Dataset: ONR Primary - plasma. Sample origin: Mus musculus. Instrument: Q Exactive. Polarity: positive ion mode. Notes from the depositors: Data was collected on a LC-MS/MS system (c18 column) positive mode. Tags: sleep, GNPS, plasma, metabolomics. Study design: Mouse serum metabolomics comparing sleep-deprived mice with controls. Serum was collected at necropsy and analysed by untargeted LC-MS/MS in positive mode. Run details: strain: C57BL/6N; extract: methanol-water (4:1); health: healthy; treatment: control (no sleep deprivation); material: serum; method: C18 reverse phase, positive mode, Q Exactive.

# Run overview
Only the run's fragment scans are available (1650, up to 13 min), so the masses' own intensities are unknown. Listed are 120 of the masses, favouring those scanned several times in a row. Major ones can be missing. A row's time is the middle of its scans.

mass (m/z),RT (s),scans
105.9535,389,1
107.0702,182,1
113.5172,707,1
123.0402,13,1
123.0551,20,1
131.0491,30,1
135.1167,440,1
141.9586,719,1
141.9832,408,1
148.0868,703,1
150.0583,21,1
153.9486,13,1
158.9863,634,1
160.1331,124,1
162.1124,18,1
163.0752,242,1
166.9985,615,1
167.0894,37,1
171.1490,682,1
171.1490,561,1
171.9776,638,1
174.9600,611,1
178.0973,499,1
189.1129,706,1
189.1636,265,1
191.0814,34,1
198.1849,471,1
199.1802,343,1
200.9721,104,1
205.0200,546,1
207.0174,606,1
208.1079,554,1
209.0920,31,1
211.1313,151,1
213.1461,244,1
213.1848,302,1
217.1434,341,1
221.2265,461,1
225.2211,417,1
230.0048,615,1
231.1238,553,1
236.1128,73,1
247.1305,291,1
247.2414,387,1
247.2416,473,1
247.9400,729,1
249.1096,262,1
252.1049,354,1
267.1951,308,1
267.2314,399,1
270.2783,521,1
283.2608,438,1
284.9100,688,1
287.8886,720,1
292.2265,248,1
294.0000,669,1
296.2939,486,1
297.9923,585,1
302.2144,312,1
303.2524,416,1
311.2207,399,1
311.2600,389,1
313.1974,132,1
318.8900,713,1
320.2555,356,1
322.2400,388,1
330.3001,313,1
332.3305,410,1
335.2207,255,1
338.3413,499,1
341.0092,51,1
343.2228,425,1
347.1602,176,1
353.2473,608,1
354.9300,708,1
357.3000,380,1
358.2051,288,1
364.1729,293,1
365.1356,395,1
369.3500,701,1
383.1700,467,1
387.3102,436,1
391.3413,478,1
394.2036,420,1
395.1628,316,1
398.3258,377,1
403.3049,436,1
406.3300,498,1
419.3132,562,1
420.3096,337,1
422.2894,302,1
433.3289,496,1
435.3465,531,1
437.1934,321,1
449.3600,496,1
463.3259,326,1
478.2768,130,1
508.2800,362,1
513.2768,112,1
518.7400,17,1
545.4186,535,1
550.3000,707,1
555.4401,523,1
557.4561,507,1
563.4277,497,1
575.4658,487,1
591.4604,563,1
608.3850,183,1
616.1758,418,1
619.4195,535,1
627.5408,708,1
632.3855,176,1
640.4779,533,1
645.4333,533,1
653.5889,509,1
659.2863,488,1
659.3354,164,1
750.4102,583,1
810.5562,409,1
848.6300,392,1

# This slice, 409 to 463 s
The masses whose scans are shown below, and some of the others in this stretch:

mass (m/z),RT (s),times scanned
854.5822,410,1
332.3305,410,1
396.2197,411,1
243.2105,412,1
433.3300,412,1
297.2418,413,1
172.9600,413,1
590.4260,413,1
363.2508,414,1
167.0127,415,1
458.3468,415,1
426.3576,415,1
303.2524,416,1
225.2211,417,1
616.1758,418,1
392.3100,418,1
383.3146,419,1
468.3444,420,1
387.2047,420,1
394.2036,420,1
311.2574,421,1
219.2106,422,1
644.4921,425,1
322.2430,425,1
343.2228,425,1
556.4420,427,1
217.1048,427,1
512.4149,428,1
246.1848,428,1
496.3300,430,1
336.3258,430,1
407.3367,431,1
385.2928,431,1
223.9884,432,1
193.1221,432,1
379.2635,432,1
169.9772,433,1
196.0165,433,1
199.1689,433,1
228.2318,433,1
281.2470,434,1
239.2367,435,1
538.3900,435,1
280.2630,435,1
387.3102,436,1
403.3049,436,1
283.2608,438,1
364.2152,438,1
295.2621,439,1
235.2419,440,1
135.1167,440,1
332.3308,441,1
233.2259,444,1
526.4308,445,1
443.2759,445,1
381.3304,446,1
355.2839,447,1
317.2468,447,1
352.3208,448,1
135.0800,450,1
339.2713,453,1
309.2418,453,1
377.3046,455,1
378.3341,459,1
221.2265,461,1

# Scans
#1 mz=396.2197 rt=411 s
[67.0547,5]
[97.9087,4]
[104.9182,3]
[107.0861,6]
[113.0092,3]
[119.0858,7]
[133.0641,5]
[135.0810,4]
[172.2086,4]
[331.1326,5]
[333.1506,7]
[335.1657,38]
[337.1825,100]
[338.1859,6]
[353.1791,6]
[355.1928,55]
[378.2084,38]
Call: Precursor loses H2O to 378.2084. Small ions: 119.0858 C9H11+.

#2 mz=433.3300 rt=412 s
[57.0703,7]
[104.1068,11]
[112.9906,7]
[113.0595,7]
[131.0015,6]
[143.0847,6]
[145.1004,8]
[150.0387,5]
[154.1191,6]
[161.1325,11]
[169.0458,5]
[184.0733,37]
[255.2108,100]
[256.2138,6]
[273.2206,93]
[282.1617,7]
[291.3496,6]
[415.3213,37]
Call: Small ions: 161.1325 C12H17+, 113.0595 C6H9O2+, 104.1068 C5H14NO+, 57.0703 C4H9+.

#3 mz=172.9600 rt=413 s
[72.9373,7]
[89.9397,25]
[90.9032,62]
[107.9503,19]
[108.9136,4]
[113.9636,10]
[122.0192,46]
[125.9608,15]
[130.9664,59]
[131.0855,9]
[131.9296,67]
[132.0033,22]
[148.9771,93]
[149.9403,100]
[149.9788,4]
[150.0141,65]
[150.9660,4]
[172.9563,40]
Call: Reads as inorganic or metal-containing ion. (p = 0.80)

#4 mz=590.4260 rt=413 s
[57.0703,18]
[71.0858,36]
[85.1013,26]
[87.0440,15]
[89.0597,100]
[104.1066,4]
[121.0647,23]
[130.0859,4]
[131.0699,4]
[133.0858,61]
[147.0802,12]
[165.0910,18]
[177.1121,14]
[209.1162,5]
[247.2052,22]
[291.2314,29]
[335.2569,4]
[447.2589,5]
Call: Tentatively CCCCCCCCCc1ccc(OCCOCCOCCOCCOCCOCCOCCOCCO)cc1 or a related isomer (C31H56O9, [M+NH4]+). (p = 0.52). Class: Phenol ethers.
Ranked candidates for C31H56O9 [M+NH4]+: CCCCCCCCCc1ccc(OCCOCCOCCOCCOCCOCCOCCOCCO)cc1, p=0.30 | CCCCCCC(C)(C)c1ccc(OCCOCCOCCOCCOCCOCCOCCOCCO)cc1, p=0.20 | not listed, p=0.50
Annotated peaks: 57.0703: C4H9+ | 71.0858: C5H11+ | 85.1013: C6H13+ | 87.0440: C4H7O2+ | 121.0647: C8H9O+ | 131.0699: C6H11O3+ | 147.0802: C10H11O+ | 165.0910: C10H13O2+ | 209.1162: C12H17O3+ | 247.2052: C17H27O+ | 291.2314: C19H31O2+ | 447.2589: C22H39O9+

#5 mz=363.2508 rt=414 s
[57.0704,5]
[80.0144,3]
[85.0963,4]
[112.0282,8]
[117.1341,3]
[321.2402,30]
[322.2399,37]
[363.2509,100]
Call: Ion formula probably C20H36NaO4+. A better scan would help confirm this. (p = 0.65).
Annotated peaks: 57.0704: C4H9+ | 321.2402: C18H34NaO3+ (C2H2O lost) | 363.2509: C20H36NaO4+ (precursor)

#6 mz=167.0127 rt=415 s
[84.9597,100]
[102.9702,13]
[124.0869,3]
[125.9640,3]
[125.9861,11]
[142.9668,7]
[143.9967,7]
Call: Reads as inorganic or metal-containing ion. (p = 0.80)

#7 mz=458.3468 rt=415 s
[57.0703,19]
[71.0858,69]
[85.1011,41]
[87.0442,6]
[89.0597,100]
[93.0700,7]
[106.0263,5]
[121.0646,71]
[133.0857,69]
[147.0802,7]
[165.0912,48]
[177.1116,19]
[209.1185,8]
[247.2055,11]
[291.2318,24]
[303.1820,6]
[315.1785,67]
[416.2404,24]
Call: Tentatively CCCCCCCCCc1ccc(OCCOCCOCCOCCOCCO)cc1 or a related isomer (C25H44O6, [M+NH4]+). (p = 0.51). Class: Benzene and substituted derivatives.
Ranked candidates for C25H44O6 [M+NH4]+: CCCCCCCCCc1ccc(OCCOCCOCCOCCOCCO)cc1, p=0.17 | CCCCCCC(C)(C)c1ccc(OCCOCCOCCOCCOCCO)cc1, p=0.13 | not listed, p=0.70
Annotated peaks: 57.0703: C4H9+ | 71.0858: C5H11+ | 85.1011: C6H13+ | 87.0442: C4H7O2+ | 93.0700: C7H9+ | 121.0646: C8H9O+ | 147.0802: C10H11O+ | 165.0912: C10H13O2+ | 247.2055: C17H27O+

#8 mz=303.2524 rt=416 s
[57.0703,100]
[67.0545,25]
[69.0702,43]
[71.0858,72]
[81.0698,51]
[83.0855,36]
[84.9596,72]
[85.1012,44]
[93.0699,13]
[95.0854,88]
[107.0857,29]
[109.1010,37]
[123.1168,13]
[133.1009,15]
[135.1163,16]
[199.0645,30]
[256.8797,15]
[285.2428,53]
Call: Likely formula C17H34O4 ([M+H]+, ion C17H35O4+). (p = 0.96). Class: Glycerolipids.
Annotated peaks: 57.0703: C4H9+ | 67.0545: C5H7+ | 69.0702: C5H9+ | 71.0858: C5H11+ | 81.0698: C6H9+ | 83.0855: C6H11+ | 85.1012: C6H13+ | 93.0699: C7H9+ | 95.0854: C7H11+ | 107.0857: C8H11+ | 109.1010: C8H13+ | 123.1168: C9H15+ | 133.1009: C10H13+ | 135.1163: C10H15+ | 285.2428: C17H33O3+ (H2O lost)

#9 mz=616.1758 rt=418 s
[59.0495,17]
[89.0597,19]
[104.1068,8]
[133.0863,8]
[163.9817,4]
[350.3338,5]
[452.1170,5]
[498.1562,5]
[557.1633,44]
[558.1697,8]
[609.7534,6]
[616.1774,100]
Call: Small ions: 133.0863 C6H13O3+, 104.1068 C5H14NO+, 89.0597 C4H9O2+, 59.0495 C3H7O+. Often a marker: 133.0863 (polyethylene glycol unit), 104.1068 (choline), 89.0597 (polyethylene glycol unit); isomers are possible. Ranked ion formulas (unconfirmed): C19H40NO17P2+ 0.08.

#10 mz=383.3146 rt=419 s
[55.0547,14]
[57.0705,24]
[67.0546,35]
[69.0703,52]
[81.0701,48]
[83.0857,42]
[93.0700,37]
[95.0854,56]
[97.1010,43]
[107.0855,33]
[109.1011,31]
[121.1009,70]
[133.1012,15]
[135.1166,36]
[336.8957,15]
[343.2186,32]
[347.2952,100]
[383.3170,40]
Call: The ion is C23H43O4+. (p = 0.99).
Ranked candidates for C23H44O5 [M+H-H2O]+: 12-hydroxytricosanedioic acid, O=C(O)CCCCCCCCCCC(O)CCCCCCCCCCC(=O)O, p=0.04 | not listed, p=0.96
Annotated peaks: 55.0547: C4H7+ | 57.0705: C4H9+ | 67.0546: C5H7+ | 69.0703: C5H9+ | 81.0701: C6H9+ | 83.0857: C6H11+ | 93.0700: C7H9+ | 95.0854: C7H11+ | 97.1010: C7H13+ | 107.0855: C8H11+ | 109.1011: C8H13+ | 121.1009: C9H13+ | 133.1012: C10H13+ | 135.1166: C10H15+ | 347.2952: C23H39O2+ (2 H2O lost) | 383.3170: C23H43O4+ (precursor)

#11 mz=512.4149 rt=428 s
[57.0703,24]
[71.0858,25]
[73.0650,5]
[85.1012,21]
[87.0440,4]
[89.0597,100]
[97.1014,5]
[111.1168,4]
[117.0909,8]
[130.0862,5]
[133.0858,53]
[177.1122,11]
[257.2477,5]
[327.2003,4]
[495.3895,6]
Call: The ion is C26H58NO8+. (p = 1.00). Class: Organooxygen compounds.
Annotated peaks: 57.0703: C4H9+ | 71.0858: C5H11+ | 73.0650: C4H9O+ | 85.1012: C6H13+ | 87.0440: C4H7O2+ | 89.0597: C4H9O2+ | 97.1014: C7H13+ | 117.0909: C6H13O2+ | 133.0858: C6H13O3+ | 177.1122: C8H17O4+ | 257.2477: C16H33O2+ | 327.2003: C14H31O8+ | 495.3895: C26H55O8+ (NH3 lost)

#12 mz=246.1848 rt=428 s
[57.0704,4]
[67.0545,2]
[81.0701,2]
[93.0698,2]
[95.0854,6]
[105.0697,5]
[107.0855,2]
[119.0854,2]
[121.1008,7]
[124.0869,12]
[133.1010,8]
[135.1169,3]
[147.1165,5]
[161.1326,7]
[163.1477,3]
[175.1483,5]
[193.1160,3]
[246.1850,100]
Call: Ion formula probably C16H24NO+. (p = 0.79).
Annotated peaks: 57.0704: C4H9+ | 67.0545: C5H7+ | 81.0701: C6H9+ | 93.0698: C7H9+ | 95.0854: C7H11+ | 105.0697: C8H9+ | 107.0855: C8H11+ | 119.0854: C9H11+ | 121.1008: C9H13+ | 133.1010: C10H13+ | 135.1169: C10H15+ | 147.1165: C11H15+ (C5H9NO lost) | 161.1326: C12H17+ (C4H7NO lost) | 163.1477: C12H19+ (C4H5NO lost) | 175.1483: C13H19+ (C3H5NO lost) | 246.1850: C16H24NO+ (precursor)

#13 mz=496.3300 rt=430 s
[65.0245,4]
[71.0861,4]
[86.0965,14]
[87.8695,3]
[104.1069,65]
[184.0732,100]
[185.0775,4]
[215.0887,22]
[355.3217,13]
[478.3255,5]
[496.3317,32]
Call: Small ions: 104.1069 C5H14NO+, 86.0965 C5H12N+. Often a marker: 104.1069 (choline); isomers are possible. Ranked ion formulas (unconfirmed): C24H50NO7S+ 0.19.

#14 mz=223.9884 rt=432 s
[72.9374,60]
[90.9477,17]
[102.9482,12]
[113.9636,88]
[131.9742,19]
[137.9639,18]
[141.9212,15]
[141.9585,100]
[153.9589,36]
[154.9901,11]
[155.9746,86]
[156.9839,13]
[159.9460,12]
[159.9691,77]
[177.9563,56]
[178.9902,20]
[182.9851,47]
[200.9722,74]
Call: Reads as inorganic or metal-containing ion. (p = 0.80)

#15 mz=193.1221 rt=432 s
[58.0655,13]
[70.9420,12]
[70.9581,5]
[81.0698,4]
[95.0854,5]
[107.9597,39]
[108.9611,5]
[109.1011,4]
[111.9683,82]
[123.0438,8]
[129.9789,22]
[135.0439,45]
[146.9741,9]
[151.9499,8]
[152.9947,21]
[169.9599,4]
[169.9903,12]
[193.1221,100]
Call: Ion formula probably C12H17O2+. The call may need more than this one scan. Some main peaks are unassigned, so the spectrum may be mixed.

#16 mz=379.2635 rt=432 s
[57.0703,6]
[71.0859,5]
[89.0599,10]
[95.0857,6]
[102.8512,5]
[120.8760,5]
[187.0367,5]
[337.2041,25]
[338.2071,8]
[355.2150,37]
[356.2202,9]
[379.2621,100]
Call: Small ions: 95.0857 C7H11+, 89.0599 C4H9O2+, 71.0859 C5H11+, 57.0703 C4H9+. Often a marker: 89.0599 (polyethylene glycol unit); isomers are possible.

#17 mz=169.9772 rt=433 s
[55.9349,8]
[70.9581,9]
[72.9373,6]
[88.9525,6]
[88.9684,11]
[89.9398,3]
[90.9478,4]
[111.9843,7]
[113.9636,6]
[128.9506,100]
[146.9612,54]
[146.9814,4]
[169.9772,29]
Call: Reads as inorganic or metal-containing ion. (p = 0.80)

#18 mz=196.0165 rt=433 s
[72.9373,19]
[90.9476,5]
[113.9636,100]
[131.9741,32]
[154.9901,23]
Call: Reads as inorganic or metal-containing ion. (p = 0.80)

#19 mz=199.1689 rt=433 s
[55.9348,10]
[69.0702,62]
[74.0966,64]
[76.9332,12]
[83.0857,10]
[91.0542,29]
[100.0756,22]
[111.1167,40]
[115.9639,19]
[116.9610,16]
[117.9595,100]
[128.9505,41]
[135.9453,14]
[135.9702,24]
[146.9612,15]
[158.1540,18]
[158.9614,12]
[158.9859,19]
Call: Likely formula C12H22O2 ([M+H]+, ion C12H23O2+). Some main peaks are unassigned, so the spectrum may be mixed.

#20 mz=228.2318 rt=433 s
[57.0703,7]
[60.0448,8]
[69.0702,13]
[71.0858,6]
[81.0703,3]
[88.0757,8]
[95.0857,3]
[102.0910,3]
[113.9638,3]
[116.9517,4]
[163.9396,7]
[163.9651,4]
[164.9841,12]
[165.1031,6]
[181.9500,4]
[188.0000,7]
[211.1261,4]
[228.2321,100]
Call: Likely formula C14H29NO ([M+H]+, ion C14H30NO+).

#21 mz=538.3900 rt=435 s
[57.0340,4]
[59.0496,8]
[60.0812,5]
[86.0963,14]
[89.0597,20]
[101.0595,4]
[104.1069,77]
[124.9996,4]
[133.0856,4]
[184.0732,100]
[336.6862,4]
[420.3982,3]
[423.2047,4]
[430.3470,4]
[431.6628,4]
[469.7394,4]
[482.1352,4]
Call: Small ions: 104.1069 C5H14NO+, 89.0597 C4H9O2+, 86.0963 C5H12N+, 59.0496 C3H7O+. Often a marker: 104.1069 (choline), 89.0597 (polyethylene glycol unit); isomers are possible. Ranked ion formulas (unconfirmed): C34H52NO4+ 0.33.

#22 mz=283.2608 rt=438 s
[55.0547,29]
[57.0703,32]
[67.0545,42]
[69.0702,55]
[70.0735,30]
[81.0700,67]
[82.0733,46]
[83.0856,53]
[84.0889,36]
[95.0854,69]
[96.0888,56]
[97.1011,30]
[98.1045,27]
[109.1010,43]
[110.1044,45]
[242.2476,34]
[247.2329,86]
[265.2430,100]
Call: Small ions: 83.0856 C6H11+, 81.0700 C6H9+, 69.0702 C5H9+, 67.0545 C5H7+, 57.0703 C4H9+, 55.0547 C4H7+.

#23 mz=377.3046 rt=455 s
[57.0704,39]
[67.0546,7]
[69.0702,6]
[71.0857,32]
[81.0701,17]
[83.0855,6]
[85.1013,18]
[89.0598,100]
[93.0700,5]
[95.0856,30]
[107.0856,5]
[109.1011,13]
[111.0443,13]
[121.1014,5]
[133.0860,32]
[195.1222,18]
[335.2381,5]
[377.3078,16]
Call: The ion is C24H41O3+. (p = 0.99).
Annotated peaks: 57.0704: C4H9+ | 67.0546: C5H7+ | 69.0702: C5H9+ | 71.0857: C5H11+ | 81.0701: C6H9+ | 83.0855: C6H11+ | 85.1013: C6H13+ | 93.0700: C7H9+ | 95.0856: C7H11+ | 107.0856: C8H11+ | 109.1011: C8H13+ | 111.0443: C6H7O2+ | 121.1014: C9H13+ | 377.3078: C24H41O3+ (precursor)

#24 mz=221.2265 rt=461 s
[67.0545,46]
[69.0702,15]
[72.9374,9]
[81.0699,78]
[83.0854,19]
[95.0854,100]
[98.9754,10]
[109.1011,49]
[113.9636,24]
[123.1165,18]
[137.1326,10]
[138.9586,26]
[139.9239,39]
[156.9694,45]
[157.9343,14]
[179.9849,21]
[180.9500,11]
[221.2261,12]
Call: The ion is C16H29+. (p = 0.95).
Annotated peaks: 67.0545: C5H7+ | 69.0702: C5H9+ | 81.0699: C6H9+ | 83.0854: C6H11+ | 95.0854: C7H11+ | 109.1011: C8H13+ | 123.1165: C9H15+ (C7H14 lost) | 137.1326: C10H17+ (C6H12 lost) | 221.2261: C16H29+ (precursor)

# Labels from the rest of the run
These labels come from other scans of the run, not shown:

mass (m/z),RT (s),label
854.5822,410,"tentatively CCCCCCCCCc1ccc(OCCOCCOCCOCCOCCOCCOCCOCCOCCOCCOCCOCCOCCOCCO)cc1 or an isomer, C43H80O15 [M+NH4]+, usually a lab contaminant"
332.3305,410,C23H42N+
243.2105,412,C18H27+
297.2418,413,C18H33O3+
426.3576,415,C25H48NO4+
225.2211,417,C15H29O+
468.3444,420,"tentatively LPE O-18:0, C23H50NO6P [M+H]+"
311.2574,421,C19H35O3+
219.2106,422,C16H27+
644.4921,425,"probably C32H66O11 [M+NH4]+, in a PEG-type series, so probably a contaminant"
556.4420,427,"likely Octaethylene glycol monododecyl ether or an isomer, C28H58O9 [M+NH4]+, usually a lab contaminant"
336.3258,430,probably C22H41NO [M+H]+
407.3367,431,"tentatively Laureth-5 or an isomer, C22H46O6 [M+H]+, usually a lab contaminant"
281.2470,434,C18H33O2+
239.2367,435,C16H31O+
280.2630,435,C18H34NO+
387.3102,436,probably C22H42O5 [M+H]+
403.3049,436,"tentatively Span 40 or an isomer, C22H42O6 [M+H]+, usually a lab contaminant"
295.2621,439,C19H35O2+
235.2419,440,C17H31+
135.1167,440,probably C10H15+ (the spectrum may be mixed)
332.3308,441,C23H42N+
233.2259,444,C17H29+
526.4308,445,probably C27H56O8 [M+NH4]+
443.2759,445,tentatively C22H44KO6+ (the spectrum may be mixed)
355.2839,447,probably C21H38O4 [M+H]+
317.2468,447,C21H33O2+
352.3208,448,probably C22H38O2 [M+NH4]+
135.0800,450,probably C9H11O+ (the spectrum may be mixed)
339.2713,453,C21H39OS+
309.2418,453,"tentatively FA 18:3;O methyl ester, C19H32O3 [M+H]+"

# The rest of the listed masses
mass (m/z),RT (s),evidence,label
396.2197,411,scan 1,not assigned
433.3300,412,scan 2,not assigned
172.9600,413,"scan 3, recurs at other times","probably an inorganic or metal-containing ion (perhaps background, or a peak's tail)"
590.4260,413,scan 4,"tentatively CCCCCCCCCc1ccc(OCCOCCOCCOCCOCCOCCOCCOCCO)cc1 or an isomer, C31H56O9 [M+NH4]+, usually a lab contaminant"
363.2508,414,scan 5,tentatively C20H36NaO4+
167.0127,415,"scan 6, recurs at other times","probably an inorganic or metal-containing ion (perhaps background, or a peak's tail)"
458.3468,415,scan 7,"tentatively CCCCCCCCCc1ccc(OCCOCCOCCOCCOCCO)cc1 or an isomer, C25H44O6 [M+NH4]+, usually a lab contaminant"
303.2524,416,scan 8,probably C17H34O4 [M+H]+
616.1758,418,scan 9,not assigned
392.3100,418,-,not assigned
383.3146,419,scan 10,C23H43O4+
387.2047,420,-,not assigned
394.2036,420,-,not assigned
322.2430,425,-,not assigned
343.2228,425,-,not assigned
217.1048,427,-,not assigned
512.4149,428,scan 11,"C26H58NO8+, in a PEG-type series, so probably a contaminant"
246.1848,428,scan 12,tentatively C16H24NO+
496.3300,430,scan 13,not assigned
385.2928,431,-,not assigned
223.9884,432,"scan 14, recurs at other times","probably an inorganic or metal-containing ion (perhaps background, or a peak's tail)"
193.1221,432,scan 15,tentatively C12H17O2+ (the spectrum may be mixed)
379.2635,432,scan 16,not assigned
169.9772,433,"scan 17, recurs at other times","probably an inorganic or metal-containing ion (perhaps background, or a peak's tail)"
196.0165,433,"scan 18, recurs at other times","probably an inorganic or metal-containing ion (perhaps background, or a peak's tail)"
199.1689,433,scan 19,probably C12H22O2 [M+H]+ (the spectrum may be mixed)
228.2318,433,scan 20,probably C14H29NO [M+H]+
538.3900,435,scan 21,not assigned
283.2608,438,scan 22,not assigned
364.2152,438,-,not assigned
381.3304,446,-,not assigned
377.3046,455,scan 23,C24H41O3+
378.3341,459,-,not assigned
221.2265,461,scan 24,C16H29+